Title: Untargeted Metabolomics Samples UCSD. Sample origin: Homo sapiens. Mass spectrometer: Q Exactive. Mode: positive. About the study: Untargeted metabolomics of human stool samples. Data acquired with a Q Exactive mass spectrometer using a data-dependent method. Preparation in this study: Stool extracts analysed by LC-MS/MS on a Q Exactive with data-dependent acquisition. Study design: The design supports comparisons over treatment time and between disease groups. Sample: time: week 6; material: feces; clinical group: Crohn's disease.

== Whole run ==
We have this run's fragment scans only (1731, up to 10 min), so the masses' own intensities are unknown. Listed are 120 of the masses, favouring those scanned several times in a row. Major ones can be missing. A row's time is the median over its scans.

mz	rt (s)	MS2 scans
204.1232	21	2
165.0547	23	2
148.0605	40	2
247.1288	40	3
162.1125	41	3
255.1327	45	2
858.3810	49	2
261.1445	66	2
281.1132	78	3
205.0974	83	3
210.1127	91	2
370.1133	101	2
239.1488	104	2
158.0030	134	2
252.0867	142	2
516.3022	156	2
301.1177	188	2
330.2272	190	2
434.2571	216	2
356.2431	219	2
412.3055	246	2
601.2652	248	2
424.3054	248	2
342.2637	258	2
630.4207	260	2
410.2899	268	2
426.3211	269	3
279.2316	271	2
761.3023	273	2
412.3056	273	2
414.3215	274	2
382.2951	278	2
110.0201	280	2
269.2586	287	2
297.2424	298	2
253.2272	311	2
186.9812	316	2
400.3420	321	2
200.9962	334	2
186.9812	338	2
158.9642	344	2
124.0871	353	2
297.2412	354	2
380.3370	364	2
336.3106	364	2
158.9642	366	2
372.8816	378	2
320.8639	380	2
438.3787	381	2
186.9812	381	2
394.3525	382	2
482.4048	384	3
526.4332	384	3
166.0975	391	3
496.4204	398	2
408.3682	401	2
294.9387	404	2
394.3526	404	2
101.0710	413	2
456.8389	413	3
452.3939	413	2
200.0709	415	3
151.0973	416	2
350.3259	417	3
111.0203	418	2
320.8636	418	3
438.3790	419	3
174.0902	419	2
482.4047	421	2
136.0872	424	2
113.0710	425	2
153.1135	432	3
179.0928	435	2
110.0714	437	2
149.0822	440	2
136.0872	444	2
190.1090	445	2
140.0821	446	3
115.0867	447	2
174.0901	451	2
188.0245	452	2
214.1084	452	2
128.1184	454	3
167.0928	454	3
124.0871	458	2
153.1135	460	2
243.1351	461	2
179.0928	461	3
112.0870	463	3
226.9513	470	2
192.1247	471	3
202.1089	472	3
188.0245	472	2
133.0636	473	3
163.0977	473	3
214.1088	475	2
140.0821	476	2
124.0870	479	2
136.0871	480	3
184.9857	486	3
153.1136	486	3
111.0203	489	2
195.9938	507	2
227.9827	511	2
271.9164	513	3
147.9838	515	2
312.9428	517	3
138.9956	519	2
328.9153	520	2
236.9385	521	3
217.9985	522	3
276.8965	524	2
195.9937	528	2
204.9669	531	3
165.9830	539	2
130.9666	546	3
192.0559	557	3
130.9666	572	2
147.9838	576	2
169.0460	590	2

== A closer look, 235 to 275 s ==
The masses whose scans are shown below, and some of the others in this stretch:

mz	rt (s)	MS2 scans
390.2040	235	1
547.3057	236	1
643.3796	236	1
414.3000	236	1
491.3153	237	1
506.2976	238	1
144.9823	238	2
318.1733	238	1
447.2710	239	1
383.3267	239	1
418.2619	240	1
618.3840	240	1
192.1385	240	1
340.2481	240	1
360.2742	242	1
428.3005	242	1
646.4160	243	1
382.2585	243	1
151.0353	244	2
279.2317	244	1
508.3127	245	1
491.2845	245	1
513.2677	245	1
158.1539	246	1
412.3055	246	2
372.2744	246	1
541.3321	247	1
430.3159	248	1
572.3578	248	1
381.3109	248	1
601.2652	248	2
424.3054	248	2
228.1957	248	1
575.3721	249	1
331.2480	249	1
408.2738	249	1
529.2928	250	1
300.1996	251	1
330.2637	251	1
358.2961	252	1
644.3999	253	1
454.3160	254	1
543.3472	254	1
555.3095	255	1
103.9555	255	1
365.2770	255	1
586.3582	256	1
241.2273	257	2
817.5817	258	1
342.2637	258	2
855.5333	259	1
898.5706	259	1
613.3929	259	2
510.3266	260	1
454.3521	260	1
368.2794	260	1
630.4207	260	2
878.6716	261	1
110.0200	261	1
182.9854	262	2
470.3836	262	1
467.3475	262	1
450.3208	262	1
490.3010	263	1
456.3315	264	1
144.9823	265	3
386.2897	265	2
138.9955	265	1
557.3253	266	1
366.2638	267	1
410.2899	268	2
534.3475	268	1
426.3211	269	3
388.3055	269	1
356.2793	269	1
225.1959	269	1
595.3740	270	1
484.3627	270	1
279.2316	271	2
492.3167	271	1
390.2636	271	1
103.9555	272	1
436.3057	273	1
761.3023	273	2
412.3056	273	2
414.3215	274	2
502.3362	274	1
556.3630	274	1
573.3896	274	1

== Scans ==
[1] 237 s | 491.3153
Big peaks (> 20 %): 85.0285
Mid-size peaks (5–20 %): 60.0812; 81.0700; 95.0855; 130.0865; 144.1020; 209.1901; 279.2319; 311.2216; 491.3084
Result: Formula only (level 4): C23H44FN4O4P, [M+H]+.
Fragment ions: 95.0855 C7H11+; 81.0700 C6H9+; 60.0812 C3H10N+

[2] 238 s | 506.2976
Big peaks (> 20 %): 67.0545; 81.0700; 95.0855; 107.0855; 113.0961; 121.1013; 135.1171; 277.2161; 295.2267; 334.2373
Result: Likely formula C24H40O10 ([M+NH4]+, ion C24H44NO10+).
Fragment ions: 295.2267 C18H31O3+; 277.2161 C18H29O2+; 135.1171 C10H15+; 121.1013 C9H13+; 113.0961 C7H13O+; 107.0855 C8H11+; 95.0855 C7H11+; 81.0700 C6H9+; 67.0545 C5H7+

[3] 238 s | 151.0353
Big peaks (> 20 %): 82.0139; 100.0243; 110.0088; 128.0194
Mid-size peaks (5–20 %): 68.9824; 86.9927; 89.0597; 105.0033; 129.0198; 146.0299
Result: Probably not a sample metabolite as such: magnesium adduct ion, MgC5H7N2O2+.

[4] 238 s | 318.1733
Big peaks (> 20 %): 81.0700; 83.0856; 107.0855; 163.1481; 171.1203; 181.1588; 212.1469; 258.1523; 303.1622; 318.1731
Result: The ion is C15H28NO4S+.
Fragment ions: 318.1731 C15H28NO4S+ (precursor); 258.1523 C13H24NO2S+; 212.1469 C12H22NS+; 181.1588 C12H21O+; 171.1203 C10H19S+; 163.1481 C12H19+; 107.0855 C8H11+; 83.0856 C6H11+; 81.0700 C6H9+

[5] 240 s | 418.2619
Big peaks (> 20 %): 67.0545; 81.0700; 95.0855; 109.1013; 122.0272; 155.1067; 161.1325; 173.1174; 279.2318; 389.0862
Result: Likely formula C21H39NO5S ([M+H]+, ion C21H40NO5S+).
Fragment ions: 279.2318 C18H31O2+; 173.1174 C9H17O3+; 161.1325 C12H17+; 155.1067 C9H15O2+; 122.0272 C3H8NO2S+; 109.1013 C8H13+; 95.0855 C7H11+; 81.0700 C6H9+; 67.0545 C5H7+
Chance of each structure for C21H39NO5S [M+H]+: 0.12 CCCCCC(O)C(CC=CCCCCCCCC(=O)O)SCC(N)C(=O)O (in silico); 0.88 not listed

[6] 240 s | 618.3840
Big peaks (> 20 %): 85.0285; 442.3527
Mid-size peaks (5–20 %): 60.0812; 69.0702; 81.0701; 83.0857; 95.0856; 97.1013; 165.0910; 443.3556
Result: Likely formula C31H55NO11 ([M+H]+, ion C31H56NO11+). Class: Fatty Acyls.
Fragment ions: 442.3527 C25H48NO5+; 165.0910 C10H13O2+; 97.1013 C7H13+; 95.0856 C7H11+; 85.0285 C4H5O2+; 83.0857 C6H11+; 81.0701 C6H9+; 69.0702 C5H9+; 60.0812 C3H10N+

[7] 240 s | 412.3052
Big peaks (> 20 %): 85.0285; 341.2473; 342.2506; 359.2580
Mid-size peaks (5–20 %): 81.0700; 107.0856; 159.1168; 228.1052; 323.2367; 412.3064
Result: The ion is C23H42NO5+. Class: Steroids and steroid derivatives.
Fragment ions: 412.3064 C23H42NO5+ (precursor); 359.2580 C23H35O3+; 341.2473 C23H33O2+; 323.2367 C23H31O+; 159.1168 C12H15+; 107.0856 C8H11+; 85.0285 C4H5O2+; 81.0700 C6H9+

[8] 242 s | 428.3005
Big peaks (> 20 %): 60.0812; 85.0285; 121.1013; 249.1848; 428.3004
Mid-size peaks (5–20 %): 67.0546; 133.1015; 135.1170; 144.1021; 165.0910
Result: CAR 16:2;O2, C23H41NO6, [M+H]+; acylcarnitine by its class-specific fragments.
Fragment ions: 428.3004 C23H42NO6+ (precursor); 249.1848 C16H25O2+; 165.0910 C10H13O2+; 144.1021 C7H14NO2+; 135.1170 C10H15+; 133.1015 C10H13+; 121.1013 C9H13+; 85.0285 C4H5O2+; 67.0546 C5H7+; 60.0812 C3H10N+

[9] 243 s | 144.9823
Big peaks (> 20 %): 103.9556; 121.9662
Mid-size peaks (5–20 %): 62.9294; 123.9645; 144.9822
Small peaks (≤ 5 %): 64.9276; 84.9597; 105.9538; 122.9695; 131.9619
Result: Reads as inorganic or metal-containing ion.

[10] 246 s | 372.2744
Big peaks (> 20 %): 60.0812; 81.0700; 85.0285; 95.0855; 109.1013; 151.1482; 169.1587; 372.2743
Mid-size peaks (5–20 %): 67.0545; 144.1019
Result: [M+H]+ of CAR 13:1;O, C20H37NO5 (rule-based lipid annotation). The places of the oxygens and of any double bond are not determined.
Fragment ions: 372.2743 C20H38NO5+ (precursor); 169.1587 C11H21O+; 151.1482 C11H19+; 144.1019 C7H14NO2+; 109.1013 C8H13+; 95.0855 C7H11+; 85.0285 C4H5O2+; 81.0700 C6H9+; 67.0545 C5H7+; 60.0812 C3H10N+

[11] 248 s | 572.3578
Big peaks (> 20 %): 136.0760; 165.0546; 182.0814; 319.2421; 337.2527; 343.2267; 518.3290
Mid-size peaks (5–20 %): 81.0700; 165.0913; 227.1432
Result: Tentative: Tyr-CA (C33H49NO7, [M+H]+), C1CC2C3C(O)CC4CC(O)CCC4(C)C3CC(O)C2(C)C1C(C)CCC(=O)NC(Cc1ccc(O)cc1)C(=O)O, or a close isomer. The isomer Tyr-aMCA (CC(CCC(=O)NC(Cc1ccc(O)cc1)C(=O)O)C1CCC2C3C(O)C(O)C4CC(O)CCC4(C)C3CCC12C) fits about as well.
Fragment ions: 337.2527 C24H33O+; 319.2421 C24H31+; 227.1432 C16H19O+; 182.0814 C9H12NO3+; 165.0546 C9H9O3+; 136.0760 C8H10NO+; 81.0700 C6H9+

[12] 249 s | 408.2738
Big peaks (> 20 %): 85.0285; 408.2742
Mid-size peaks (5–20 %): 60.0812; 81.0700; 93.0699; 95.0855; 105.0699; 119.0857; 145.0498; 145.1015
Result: CAR 16:4;O, C23H37NO5, [M+H]+; acylcarnitine by its class-specific fragments.
Fragment ions: 408.2742 C23H38NO5+ (precursor); 145.1015 C11H13+; 145.0498 C6H9O4+; 119.0857 C9H11+; 105.0699 C8H9+; 95.0855 C7H11+; 93.0699 C7H9+; 85.0285 C4H5O2+; 81.0700 C6H9+; 60.0812 C3H10N+

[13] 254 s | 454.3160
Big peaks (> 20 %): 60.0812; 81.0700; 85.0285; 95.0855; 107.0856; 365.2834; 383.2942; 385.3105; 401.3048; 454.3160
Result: acylcarnitine; CAR 18:3;O2; C25H43NO6; [M+H]+.
Fragment ions: 454.3160 C25H44NO6+ (precursor); 107.0856 C8H11+; 95.0855 C7H11+; 85.0285 C4H5O2+; 81.0700 C6H9+; 60.0812 C3H10N+

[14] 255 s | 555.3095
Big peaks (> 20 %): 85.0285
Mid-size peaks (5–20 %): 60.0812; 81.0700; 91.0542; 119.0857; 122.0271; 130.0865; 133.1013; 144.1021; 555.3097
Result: Formula candidates: C28H47N2O7S+, score 0.67. Assuming C28H47N2O7S+: assigned product ions: 144.1021 C7H14NO2+, 133.1013 C10H13+, 130.0865 C6H12NO2+, 122.0271 C3H8NO2S+, 119.0857 C9H11+, 91.0542 C7H7+, 85.0285 C4H5O2+, 81.0700 C6H9+, 60.0812 C3H10N+.

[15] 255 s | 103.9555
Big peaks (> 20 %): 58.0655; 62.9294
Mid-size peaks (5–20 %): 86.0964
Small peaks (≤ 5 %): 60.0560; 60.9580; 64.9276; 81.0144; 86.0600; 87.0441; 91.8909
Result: No annotation.

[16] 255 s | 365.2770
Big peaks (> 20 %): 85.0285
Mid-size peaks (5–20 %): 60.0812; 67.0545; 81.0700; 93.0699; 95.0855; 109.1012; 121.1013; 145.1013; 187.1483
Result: Likely Lauramidopropyl betaine, CCCCCCCCCCCC(=O)NCCC[N+](C)(C)CC(=O)[O-] or a close isomer (C19H38N2O3, [M+Na]+).
Fragment ions: 187.1483 C14H19+; 145.1013 C11H13+; 121.1013 C9H13+; 109.1012 C8H13+; 95.0855 C7H11+; 93.0699 C7H9+; 85.0285 C4H5O2+; 81.0700 C6H9+; 67.0545 C5H7+; 60.0812 C3H10N+

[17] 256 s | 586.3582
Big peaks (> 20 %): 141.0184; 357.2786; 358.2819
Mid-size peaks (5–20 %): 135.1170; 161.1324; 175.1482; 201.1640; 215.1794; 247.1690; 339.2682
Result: Likely formula C30H48O10 ([M+NH4]+, ion C30H52NO10+). Class: Steroids and steroid derivatives.
Fragment ions: 357.2786 C24H37O2+; 247.1690 C16H23O2+; 215.1794 C16H23+; 201.1640 C15H21+; 175.1482 C13H19+; 161.1324 C12H17+; 141.0184 C6H5O4+; 135.1170 C10H15+
Chance of each structure for C30H48O10 [M+NH4]+: 0.14 CC(CCC(=O)O)C1CCC2C3C(O)CC4CC(OC5OC(C(=O)O)C(O)C(O)C5O)CCC4(C)C3CCC12C; 0.11 chenodeoxycholoyl-24-O-(beta-glucuronate), CC(CCC(=O)OC1OC(C(=O)O)C(O)C(O)C1O)C1CCC2C3C(O)CC4CC(O)CCC4(C)C3CCC12C; 0.06 hyodeoxycholate 6-O-(beta-glucuronate), CC(CCC(=O)O)C1CCC2C3CC(OC4OC(C(=O)O)C(O)C(O)C4O)C4CC(O)CCC4(C)C3CCC12C; 0.05 deoxycholic acid 3-glucuronide, CC(CCC(=O)O)C1CCC2C3CCC4CC(OC5OC(C(=O)O)C(O)C(O)C5O)CCC4(C)C3CC(O)C12C; 0.64 not listed

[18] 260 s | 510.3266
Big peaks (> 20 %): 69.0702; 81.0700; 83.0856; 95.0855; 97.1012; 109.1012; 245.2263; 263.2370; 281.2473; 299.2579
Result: Likely formula C24H44O10 ([M+NH4]+, ion C24H48NO10+).
Fragment ions: 299.2579 C18H35O3+; 281.2473 C18H33O2+; 263.2370 C18H31O+; 245.2263 C18H29+; 109.1012 C8H13+; 97.1012 C7H13+; 95.0855 C7H11+; 83.0856 C6H11+; 81.0700 C6H9+; 69.0702 C5H9+

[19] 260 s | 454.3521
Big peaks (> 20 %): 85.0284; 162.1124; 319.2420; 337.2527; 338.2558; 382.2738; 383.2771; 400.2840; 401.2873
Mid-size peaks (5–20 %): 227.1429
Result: The ion is C26H48NO5+. A better scan would help confirm this.

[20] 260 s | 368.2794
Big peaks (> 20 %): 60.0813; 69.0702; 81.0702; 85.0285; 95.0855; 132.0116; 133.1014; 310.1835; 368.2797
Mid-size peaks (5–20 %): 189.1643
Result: The ion is C21H38NO4+. Class: Fatty Acyls.
Fragment ions: 368.2797 C21H38NO4+ (precursor); 189.1643 C14H21+; 133.1014 C10H13+; 95.0855 C7H11+; 85.0285 C4H5O2+; 81.0702 C6H9+; 69.0702 C5H9+; 60.0813 C3H10N+

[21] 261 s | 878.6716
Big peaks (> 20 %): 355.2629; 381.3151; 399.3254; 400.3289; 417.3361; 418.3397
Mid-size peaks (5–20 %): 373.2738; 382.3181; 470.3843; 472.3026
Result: No annotation.

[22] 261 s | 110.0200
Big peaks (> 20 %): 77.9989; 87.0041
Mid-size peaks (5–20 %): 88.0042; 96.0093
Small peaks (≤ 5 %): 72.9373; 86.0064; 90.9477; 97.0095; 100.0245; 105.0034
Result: Reads as inorganic or metal-containing ion.

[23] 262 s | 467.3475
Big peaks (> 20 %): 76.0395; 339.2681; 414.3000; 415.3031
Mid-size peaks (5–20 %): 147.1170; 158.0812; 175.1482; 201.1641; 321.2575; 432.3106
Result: Likely Glycoursodeoxycholic acid, CC(CCC(=O)NCC(=O)O)C1CCC2C3C(O)CC4CC(O)CCC4(C)C3CCC12C or a close isomer (C26H43NO5, [M+NH4]+). Class: Steroids and steroid derivatives.
Fragment ions: 432.3106 C26H42NO4+; 414.3000 C26H40NO3+; 339.2681 C24H35O+; 321.2575 C24H33+; 201.1641 C15H21+; 175.1482 C13H19+; 158.0812 C7H12NO3+; 147.1170 C11H15+; 76.0395 C2H6NO2+

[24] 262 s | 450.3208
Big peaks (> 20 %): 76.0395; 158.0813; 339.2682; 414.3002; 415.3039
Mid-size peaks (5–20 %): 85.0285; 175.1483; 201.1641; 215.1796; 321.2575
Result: Comes out with scan 23, and together they fit one molecule, C26H43NO5, as [M+NH4]+ there and [M+H]+ here. [M+H]+, C26H43NO5, CC(CCC(=O)NCC(=O)O)C1CCC2C3C(O)CC4CC(O)CCC4(C)C3CCC12C, Glycoursodeoxycholic acid [level 2]. Class: Lipids and lipid-like molecules > Steroids and steroid derivatives.
Fragment ions: 414.3002 C26H40NO3+; 339.2682 C24H35O+; 321.2575 C24H33+; 215.1796 C16H23+; 201.1641 C15H21+; 175.1483 C13H19+; 158.0813 C7H12NO3+; 76.0395 C2H6NO2+

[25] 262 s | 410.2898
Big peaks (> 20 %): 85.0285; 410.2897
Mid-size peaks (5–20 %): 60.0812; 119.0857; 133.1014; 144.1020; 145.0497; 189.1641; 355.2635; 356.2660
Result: Level 3: CAR 16:3;O | C23H39NO5 | [M+H]+.
Fragment ions: 410.2897 C23H40NO5+ (precursor); 189.1641 C14H21+; 145.0497 C6H9O4+; 144.1020 C7H14NO2+; 133.1014 C10H13+; 119.0857 C9H11+; 85.0285 C4H5O2+; 60.0812 C3H10N+

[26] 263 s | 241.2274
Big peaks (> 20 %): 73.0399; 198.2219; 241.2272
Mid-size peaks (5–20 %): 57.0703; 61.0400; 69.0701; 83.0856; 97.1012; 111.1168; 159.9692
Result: Likely formula C14H28N2O ([M+H]+, ion C14H29N2O+).
Fragment ions: 241.2272 C14H29N2O+ (precursor); 198.2219 C13H28N+; 111.1168 C8H15+; 97.1012 C7H13+; 83.0856 C6H11+; 73.0399 C2H5N2O+; 69.0701 C5H9+; 57.0703 C4H9+
Chance of each structure for C14H28N2O [M+H]+: 0.08 5,5-dipentyl-1,3-diazinan-2-one, CCCCCC1(CCCCC)CNC(=O)NC1; 0.08 4-undecylimidazolidin-2-one, CCCCCCCCCCCC1CNC(=O)N1; 0.84 not listed

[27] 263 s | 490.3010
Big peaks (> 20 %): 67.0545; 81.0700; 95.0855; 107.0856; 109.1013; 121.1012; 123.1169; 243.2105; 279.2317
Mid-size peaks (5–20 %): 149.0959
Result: Likely formula C24H40O9 ([M+NH4]+, ion C24H44NO9+). Class: Fatty Acyls.
Fragment ions: 279.2317 C18H31O2+; 243.2105 C18H27+; 149.0959 C10H13O+; 123.1169 C9H15+; 121.1012 C9H13+; 109.1013 C8H13+; 107.0856 C8H11+; 95.0855 C7H11+; 81.0700 C6H9+; 67.0545 C5H7+

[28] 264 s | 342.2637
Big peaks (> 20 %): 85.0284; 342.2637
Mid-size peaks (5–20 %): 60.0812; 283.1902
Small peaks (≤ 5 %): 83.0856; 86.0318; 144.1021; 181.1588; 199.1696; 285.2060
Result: [M+H]+ of CAR 12:1, C19H35NO4 (rule-based lipid annotation). The chain is known only by its carbons and double bonds.
Fragment ions: 342.2637 C19H36NO4+ (precursor); 283.1902 C16H27O4+; 181.1588 C12H21O+; 85.0284 C4H5O2+; 60.0812 C3H10N+

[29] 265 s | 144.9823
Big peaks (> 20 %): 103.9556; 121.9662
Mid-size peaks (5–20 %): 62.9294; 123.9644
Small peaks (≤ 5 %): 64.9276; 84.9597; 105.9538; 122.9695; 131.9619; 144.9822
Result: Reads as inorganic or metal-containing ion.

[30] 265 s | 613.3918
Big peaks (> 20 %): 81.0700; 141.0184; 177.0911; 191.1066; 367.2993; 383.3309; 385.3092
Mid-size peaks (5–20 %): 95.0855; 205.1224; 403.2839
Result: Low-mass fragments fit 141.0184 C6H5O4+, 95.0855 C7H11+, 81.0700 C6H9+.

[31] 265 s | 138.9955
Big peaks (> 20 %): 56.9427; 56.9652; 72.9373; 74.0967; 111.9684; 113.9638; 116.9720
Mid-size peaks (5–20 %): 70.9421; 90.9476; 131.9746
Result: Reads as inorganic or metal-containing ion.

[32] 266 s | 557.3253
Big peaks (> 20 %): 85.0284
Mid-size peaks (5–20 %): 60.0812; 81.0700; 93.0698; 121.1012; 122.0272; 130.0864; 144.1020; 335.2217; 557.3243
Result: Formula candidates: C28H49N2O7S+, score 0.24. Low-mass fragments fit 144.1020 C7H14NO2+, 130.0864 C6H12NO2+, 121.1012 C9H13+, 93.0698 C7H9+, 85.0284 C4H5O2+, 81.0700 C6H9+, 60.0812 C3H10N+. Possible markers: 85.0284 (the acylcarnitine marker).

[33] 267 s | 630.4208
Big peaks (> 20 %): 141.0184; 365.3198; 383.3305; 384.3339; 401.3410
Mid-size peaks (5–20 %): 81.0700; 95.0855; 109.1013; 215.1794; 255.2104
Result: Likely formula C33H56O10 ([M+NH4]+, ion C33H60NO10+).

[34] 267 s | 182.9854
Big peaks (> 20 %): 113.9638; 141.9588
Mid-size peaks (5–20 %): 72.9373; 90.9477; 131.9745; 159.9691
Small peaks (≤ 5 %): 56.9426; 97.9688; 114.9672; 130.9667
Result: Reads as inorganic or metal-containing ion.

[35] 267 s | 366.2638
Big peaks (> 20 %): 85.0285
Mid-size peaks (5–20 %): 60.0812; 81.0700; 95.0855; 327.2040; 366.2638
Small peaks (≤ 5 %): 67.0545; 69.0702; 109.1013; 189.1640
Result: Tentatively the lipid CAR 14:3 (C21H35NO4, [M+H]+).
Fragment ions: 366.2638 C21H36NO4+ (precursor); 109.1013 C8H13+; 95.0855 C7H11+; 85.0285 C4H5O2+; 81.0700 C6H9+; 60.0812 C3H10N+

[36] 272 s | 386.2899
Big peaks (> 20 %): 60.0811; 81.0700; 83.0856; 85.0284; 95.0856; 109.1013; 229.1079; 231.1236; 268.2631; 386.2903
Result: Lipid: CAR 14:1;O (C21H39NO5, [M+H]+).
Fragment ions: 386.2903 C21H40NO5+ (precursor); 268.2631 C17H34NO+; 231.1236 C11H19O5+; 229.1079 C11H17O5+; 109.1013 C8H13+; 95.0856 C7H11+; 85.0284 C4H5O2+; 83.0856 C6H11+; 81.0700 C6H9+; 60.0811 C3H10N+

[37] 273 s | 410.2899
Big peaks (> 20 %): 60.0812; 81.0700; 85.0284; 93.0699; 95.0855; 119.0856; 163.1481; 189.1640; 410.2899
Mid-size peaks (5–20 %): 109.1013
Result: acylcarnitine; CAR 16:3;O; C23H39NO5; [M+H]+.
Fragment ions: 410.2899 C23H40NO5+ (precursor); 189.1640 C14H21+; 163.1481 C12H19+; 119.0856 C9H11+; 109.1013 C8H13+; 95.0855 C7H11+; 93.0699 C7H9+; 85.0284 C4H5O2+; 81.0700 C6H9+; 60.0812 C3H10N+

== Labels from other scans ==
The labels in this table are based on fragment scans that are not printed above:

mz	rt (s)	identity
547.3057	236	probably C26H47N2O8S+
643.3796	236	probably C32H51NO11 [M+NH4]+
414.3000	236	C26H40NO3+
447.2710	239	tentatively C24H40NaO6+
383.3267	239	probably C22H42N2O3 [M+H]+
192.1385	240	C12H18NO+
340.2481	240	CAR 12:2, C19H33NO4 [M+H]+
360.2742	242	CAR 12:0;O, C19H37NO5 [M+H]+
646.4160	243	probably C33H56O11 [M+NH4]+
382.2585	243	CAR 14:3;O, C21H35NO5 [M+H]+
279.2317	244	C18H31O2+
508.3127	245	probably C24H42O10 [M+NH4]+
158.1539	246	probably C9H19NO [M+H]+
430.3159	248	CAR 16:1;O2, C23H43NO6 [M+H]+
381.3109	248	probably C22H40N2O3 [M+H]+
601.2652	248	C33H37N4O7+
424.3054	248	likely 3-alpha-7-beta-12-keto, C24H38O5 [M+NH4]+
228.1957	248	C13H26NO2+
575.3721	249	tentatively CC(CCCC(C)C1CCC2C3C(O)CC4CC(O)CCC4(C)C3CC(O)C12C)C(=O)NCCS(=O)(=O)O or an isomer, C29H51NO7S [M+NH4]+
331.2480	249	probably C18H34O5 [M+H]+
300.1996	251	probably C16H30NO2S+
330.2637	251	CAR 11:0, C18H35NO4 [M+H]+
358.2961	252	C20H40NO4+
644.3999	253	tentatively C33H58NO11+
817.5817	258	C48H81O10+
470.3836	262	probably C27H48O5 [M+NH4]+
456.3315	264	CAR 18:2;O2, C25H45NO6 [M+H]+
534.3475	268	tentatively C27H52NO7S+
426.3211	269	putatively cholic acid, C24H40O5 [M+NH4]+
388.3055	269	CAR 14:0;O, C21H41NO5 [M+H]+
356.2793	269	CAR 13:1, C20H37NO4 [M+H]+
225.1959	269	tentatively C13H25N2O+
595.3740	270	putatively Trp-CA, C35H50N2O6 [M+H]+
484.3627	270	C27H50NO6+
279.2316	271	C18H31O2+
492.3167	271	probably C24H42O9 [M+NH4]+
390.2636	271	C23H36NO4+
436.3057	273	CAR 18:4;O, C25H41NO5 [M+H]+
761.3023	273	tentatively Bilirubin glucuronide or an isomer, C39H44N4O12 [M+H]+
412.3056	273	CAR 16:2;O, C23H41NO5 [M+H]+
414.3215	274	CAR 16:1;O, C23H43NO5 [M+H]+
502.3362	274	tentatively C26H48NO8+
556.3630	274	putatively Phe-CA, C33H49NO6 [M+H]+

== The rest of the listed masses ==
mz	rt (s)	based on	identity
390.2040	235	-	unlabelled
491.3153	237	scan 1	probably C23H44FN4O4P [M+H]+
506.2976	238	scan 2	probably C24H40O10 [M+NH4]+
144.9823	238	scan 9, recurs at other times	probably an inorganic or metal-containing ion (perhaps background, or a peak's tail)
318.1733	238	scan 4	C15H28NO4S+
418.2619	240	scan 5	probably C21H39NO5S [M+H]+
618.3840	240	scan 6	probably C31H55NO11 [M+H]+
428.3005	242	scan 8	CAR 16:2;O2, C23H41NO6 [M+H]+
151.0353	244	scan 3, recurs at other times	probably a magnesium adduct ion (perhaps background, or a peak's tail)
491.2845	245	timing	probably [M+H]+ of the molecule that gives 508.3127 (C24H42O10)
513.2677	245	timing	probably [M+Na]+ of the molecule that gives 508.3127 (C24H42O10)
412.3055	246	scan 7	C23H42NO5+
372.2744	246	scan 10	CAR 13:1;O, C20H37NO5 [M+H]+
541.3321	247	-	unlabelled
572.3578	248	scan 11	tentatively Tyr-CA or an isomer, C33H49NO7 [M+H]+
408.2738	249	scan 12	CAR 16:4;O, C23H37NO5 [M+H]+
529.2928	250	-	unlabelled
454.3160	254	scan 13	CAR 18:3;O2, C25H43NO6 [M+H]+
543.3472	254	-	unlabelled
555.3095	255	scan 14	unlabelled
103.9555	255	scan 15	unlabelled
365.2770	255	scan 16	likely Lauramidopropyl betaine or an isomer, C19H38N2O3 [M+Na]+, usually a lab contaminant
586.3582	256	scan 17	probably C30H48O10 [M+NH4]+
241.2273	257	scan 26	probably C14H28N2O [M+H]+
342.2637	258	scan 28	CAR 12:1, C19H35NO4 [M+H]+
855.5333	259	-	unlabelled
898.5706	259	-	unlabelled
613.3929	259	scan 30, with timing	probably [M+H]+ of the molecule that gives 630.4207 (C33H56O10)
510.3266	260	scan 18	probably C24H44O10 [M+NH4]+
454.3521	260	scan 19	probably C26H48NO5+
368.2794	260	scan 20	C21H38NO4+
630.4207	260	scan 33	probably C33H56O10 [M+NH4]+
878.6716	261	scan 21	unlabelled
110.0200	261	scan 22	probably an inorganic or metal-containing ion
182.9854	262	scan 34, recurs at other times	probably an inorganic or metal-containing ion (perhaps background, or a peak's tail)
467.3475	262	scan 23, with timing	probably [M+NH4]+ of the molecule that gives 450.3208 (putatively Glycoursodeoxycholic acid)
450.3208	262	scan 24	putatively Glycoursodeoxycholic acid, C26H43NO5 [M+H]+
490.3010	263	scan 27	probably C24H40O9 [M+NH4]+
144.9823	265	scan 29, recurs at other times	probably an inorganic or metal-containing ion (perhaps background, or a peak's tail)
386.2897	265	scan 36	CAR 14:1;O, C21H39NO5 [M+H]+
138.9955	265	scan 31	probably an inorganic or metal-containing ion
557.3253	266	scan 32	unlabelled
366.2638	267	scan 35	tentatively CAR 14:3, C21H35NO4 [M+H]+
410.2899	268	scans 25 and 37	CAR 16:3;O, C23H39NO5 [M+H]+
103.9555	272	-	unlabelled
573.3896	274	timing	probably [M+NH4]+ of the molecule that gives 556.3630 (putatively Phe-CA)

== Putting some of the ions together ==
- At 245 s, 3 masses probably come from one molecule, C24H42O10: 508.3127 [M+NH4]+, 491.2845 [M+H]+ and 513.2677 [M+Na]+.
- At 260 s, 2 masses probably come from one molecule, C33H56O10: 630.4207 [M+NH4]+ and 613.3929 [M+H]+.
- At 262 s, 2 masses probably come from one molecule, putatively Glycoursodeoxycholic acid (C26H43NO5): 450.3208 [M+H]+ and 467.3475 [M+NH4]+.
- At 274 s, 2 masses probably come from one molecule, putatively Phe-CA (C33H49NO6): 556.3630 [M+H]+ and 573.3896 [M+NH4]+.